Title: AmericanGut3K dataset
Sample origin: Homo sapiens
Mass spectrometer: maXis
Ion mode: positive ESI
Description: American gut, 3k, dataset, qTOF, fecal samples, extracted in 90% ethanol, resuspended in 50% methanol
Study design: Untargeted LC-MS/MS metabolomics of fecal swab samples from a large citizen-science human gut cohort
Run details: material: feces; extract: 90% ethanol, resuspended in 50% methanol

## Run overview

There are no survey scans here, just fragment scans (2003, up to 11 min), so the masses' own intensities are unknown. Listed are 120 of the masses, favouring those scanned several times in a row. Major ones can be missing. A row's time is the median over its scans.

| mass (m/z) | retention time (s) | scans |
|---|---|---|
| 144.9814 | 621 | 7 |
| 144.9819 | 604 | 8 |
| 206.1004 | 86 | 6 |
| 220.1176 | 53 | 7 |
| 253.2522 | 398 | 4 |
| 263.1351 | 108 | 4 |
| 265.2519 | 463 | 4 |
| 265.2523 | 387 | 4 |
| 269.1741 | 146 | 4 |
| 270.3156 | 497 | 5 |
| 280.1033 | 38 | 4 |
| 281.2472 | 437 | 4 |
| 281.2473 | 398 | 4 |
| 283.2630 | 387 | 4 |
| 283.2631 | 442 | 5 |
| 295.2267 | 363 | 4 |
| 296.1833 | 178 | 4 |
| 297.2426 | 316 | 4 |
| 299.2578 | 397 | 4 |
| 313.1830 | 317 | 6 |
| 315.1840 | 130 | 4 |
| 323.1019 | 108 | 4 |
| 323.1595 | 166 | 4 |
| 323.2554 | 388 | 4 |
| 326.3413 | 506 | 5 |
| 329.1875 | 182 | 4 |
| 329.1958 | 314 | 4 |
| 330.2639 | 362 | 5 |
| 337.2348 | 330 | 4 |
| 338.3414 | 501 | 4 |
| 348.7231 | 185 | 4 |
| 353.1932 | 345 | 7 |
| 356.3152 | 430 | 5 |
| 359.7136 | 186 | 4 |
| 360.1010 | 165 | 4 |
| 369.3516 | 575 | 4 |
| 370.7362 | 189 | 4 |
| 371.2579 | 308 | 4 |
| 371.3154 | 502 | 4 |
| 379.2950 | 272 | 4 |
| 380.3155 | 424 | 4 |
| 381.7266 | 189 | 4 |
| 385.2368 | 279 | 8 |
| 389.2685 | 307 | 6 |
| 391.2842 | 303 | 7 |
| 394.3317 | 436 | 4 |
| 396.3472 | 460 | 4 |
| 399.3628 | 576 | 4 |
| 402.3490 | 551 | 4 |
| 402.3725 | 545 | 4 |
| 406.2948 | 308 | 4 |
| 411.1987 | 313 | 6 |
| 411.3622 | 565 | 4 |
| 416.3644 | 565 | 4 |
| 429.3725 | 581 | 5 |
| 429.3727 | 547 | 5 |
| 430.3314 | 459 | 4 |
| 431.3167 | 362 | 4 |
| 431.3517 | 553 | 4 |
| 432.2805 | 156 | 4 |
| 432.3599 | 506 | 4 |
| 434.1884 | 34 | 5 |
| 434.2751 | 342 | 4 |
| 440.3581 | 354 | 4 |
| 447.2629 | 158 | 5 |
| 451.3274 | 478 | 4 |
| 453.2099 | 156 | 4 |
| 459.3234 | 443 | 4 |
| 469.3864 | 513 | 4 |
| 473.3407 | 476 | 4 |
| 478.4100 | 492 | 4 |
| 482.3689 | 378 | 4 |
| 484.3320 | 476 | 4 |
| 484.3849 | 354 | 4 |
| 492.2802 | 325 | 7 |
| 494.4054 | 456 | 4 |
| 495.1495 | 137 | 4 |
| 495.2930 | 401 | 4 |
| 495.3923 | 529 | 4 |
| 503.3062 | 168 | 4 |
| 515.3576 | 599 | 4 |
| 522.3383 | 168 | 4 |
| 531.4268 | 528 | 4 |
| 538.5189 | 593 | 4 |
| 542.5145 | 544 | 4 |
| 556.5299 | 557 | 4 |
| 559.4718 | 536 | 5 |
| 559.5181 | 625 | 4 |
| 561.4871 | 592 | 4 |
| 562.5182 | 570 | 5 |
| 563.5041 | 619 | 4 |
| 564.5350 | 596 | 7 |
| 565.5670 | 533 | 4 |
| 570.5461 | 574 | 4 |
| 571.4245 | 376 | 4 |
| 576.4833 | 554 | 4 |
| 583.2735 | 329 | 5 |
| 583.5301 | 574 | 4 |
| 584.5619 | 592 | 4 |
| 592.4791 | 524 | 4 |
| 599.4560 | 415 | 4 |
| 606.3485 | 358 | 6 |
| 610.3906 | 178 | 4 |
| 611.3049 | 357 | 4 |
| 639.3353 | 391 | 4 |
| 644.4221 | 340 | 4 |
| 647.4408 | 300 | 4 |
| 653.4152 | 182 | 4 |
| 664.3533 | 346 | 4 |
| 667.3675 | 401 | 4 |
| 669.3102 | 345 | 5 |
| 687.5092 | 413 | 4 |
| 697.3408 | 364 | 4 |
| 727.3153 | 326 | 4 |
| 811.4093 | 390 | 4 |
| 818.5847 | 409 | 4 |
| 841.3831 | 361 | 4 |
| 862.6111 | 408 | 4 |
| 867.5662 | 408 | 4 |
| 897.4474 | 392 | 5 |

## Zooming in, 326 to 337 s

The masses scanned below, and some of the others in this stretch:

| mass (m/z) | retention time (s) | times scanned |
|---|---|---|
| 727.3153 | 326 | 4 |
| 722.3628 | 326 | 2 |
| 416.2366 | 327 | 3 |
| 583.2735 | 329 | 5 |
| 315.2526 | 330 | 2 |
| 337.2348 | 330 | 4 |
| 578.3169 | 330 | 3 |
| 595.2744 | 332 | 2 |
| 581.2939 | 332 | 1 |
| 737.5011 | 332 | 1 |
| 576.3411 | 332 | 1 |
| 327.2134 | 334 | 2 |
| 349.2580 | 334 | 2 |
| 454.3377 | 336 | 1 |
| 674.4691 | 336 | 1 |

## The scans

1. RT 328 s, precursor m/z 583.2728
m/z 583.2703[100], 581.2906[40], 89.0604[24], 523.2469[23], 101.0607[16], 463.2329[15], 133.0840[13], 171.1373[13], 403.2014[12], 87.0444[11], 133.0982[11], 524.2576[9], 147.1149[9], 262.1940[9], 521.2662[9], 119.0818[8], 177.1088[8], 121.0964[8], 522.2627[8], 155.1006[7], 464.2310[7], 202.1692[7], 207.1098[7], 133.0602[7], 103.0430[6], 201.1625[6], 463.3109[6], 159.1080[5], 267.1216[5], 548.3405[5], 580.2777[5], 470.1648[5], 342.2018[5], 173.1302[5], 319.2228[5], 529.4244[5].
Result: Tentative composition C27H44NaO12+. This scan alone may not settle the call.

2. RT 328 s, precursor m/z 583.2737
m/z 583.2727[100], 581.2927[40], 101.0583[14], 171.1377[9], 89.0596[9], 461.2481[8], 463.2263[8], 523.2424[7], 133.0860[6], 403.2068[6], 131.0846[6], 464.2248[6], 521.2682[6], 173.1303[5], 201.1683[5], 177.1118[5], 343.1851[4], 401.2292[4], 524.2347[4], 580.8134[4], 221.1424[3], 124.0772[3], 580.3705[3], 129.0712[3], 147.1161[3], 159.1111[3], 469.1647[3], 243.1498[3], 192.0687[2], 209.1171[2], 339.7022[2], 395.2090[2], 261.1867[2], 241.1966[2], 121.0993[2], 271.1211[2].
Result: Tentative composition C27H44NaO12+. This scan alone may not settle the call.

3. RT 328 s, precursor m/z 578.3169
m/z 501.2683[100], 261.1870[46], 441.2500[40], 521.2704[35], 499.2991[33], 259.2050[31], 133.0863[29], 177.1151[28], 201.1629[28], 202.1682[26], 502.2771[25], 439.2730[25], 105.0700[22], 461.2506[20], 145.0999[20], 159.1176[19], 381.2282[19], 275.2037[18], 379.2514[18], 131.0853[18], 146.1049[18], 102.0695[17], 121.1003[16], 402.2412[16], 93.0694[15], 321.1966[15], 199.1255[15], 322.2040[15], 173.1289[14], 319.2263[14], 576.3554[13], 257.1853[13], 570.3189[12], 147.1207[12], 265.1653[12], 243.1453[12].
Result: Tentative composition C27H48NO12+. This scan alone may not settle the call. Confidence 0.87.
Fragment ions:
  93.0694 C7H9+
  105.0700 C8H9+
  121.1003 C9H13+
  131.0853 C10H11+
  201.1629 C15H21+
  259.2050 C18H27O+
  319.2263 C20H31O3+
  381.2282 C24H31NO3+•
  441.2500 C26H35NO5+•
  501.2683 C25H41O10+ loss of C2H7NO2
  502.2771 C25H42O10+•

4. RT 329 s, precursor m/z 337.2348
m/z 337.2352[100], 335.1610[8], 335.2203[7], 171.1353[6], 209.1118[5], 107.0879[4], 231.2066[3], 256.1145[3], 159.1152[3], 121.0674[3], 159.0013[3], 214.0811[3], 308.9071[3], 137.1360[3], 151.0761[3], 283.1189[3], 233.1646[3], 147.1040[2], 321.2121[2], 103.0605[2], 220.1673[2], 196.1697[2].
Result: Tentative composition C18H34NaO4+. This scan alone may not settle the call.

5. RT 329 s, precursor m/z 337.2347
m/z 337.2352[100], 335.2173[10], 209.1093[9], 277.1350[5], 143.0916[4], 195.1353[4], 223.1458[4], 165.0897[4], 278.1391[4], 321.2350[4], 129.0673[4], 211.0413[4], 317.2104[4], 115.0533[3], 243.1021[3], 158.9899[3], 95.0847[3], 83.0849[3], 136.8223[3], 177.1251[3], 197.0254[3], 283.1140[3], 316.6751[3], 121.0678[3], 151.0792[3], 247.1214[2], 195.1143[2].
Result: Tentative composition C18H34NaO4+.

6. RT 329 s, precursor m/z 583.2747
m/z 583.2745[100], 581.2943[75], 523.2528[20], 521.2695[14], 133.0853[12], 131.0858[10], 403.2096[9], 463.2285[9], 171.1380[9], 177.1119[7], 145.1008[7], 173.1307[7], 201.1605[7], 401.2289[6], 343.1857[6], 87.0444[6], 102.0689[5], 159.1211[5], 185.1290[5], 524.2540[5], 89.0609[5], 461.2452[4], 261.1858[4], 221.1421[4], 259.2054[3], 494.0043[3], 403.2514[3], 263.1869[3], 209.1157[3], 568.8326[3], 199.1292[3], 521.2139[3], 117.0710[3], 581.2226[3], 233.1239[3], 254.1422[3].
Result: Tentative composition C29H43O12+. This scan alone may not settle the call.

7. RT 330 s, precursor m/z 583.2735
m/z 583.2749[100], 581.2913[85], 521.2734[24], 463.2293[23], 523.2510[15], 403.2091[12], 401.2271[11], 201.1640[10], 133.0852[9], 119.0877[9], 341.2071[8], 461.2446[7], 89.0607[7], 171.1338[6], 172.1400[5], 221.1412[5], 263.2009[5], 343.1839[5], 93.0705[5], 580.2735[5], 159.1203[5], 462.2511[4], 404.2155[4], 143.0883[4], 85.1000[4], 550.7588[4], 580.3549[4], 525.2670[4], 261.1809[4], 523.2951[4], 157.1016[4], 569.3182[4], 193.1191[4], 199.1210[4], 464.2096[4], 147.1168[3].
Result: Tentative composition C27H44NaO12+. This scan alone may not settle the call.

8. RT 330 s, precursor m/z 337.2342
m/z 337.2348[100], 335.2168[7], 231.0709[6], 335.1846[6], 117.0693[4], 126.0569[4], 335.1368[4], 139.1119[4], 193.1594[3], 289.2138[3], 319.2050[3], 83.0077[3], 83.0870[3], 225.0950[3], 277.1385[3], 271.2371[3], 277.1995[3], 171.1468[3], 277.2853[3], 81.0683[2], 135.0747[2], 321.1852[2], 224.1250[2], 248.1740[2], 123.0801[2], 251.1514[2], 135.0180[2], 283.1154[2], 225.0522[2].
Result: Tentative composition C18H34NaO4+. This scan alone may not settle the call.

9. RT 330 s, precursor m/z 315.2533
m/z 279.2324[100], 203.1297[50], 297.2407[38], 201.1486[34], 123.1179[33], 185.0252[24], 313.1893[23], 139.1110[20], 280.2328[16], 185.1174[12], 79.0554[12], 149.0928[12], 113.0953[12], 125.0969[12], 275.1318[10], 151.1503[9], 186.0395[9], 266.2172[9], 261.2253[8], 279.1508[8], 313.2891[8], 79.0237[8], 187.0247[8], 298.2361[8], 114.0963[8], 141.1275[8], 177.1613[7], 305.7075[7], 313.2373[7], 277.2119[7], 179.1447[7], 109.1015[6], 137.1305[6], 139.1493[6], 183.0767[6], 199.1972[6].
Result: Tentative composition C18H35O4+.

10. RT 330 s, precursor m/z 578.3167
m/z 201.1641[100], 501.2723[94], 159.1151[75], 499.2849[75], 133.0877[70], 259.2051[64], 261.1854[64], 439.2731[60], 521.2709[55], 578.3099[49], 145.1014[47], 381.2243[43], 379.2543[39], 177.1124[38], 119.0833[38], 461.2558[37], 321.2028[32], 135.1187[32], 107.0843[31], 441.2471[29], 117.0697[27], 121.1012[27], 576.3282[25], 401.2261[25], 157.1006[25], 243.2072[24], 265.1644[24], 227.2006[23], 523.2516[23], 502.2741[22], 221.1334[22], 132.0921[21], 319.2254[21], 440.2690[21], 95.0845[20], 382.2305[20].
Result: Tentative composition C27H48NO12+. This scan alone may not settle the call.

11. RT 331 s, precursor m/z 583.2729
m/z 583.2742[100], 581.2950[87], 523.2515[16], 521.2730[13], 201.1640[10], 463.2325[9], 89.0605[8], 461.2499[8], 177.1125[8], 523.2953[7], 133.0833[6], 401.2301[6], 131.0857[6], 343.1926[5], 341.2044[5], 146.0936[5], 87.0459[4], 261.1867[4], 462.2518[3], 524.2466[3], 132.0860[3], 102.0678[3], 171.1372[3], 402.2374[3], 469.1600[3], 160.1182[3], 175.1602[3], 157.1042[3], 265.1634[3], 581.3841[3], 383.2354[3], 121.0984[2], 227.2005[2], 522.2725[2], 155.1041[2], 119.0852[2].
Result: Tentative composition C27H44NaO12+. This scan alone may not settle the call.

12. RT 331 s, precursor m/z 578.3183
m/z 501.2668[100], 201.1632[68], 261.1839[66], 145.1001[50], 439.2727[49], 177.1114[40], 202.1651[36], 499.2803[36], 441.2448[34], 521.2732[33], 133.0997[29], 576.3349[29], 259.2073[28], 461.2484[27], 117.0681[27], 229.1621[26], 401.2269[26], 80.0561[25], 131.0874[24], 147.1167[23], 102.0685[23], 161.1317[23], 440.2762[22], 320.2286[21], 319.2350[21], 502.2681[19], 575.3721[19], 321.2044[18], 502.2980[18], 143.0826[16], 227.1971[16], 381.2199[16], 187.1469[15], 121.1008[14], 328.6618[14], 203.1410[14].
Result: Tentative composition C27H48NO12+. This scan alone may not settle the call.

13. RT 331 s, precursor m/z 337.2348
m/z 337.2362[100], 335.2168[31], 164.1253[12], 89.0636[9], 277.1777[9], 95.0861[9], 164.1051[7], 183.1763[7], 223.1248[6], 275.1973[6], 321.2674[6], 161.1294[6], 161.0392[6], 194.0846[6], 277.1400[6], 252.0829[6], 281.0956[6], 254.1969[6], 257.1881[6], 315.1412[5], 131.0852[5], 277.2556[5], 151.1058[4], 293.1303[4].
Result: Tentative composition C18H34NaO4+. This scan alone may not settle the call.

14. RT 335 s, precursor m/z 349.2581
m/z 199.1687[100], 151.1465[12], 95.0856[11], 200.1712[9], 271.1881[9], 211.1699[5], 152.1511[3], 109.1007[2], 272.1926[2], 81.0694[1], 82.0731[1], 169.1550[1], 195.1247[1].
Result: Tentative composition C18H37O6+. May be an in-source fragment. Confidence 0.62.
Fragment ions:
  95.0856 C7H11+
  199.1687 C12H23O2+

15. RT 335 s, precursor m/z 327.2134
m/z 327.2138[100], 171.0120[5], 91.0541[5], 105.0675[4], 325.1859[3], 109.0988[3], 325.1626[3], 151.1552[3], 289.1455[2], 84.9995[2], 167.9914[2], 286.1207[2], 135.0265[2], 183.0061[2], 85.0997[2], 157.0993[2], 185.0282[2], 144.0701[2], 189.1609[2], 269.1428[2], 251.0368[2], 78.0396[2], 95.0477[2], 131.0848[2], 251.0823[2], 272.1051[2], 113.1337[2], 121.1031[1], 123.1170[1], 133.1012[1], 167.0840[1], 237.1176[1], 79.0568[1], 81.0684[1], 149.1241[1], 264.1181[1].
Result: Composition C16H32NaO5+; not identified further. This ion alone may not settle the call.

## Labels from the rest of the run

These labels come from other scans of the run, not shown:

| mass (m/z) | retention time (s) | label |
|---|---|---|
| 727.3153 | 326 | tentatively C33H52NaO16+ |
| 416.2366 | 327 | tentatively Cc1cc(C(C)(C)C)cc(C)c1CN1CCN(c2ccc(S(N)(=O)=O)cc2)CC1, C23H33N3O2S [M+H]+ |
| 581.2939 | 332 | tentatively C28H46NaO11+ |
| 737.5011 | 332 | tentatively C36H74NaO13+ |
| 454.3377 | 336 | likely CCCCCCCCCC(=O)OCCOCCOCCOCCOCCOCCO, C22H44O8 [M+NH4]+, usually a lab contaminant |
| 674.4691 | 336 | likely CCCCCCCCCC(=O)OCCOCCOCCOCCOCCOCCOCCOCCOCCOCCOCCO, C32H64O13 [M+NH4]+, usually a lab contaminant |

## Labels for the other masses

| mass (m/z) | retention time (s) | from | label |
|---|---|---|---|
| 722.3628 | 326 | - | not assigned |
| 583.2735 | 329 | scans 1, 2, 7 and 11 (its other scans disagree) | tentatively C27H44NaO12+ |
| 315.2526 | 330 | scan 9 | tentatively C18H35O4+ |
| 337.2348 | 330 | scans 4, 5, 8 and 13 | tentatively C18H34NaO4+ |
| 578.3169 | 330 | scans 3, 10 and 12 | tentatively C27H48NO12+ |
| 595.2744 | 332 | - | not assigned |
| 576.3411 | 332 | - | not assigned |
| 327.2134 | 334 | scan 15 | probably C16H32NaO5+ |
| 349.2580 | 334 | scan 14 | tentatively C18H37O6+ |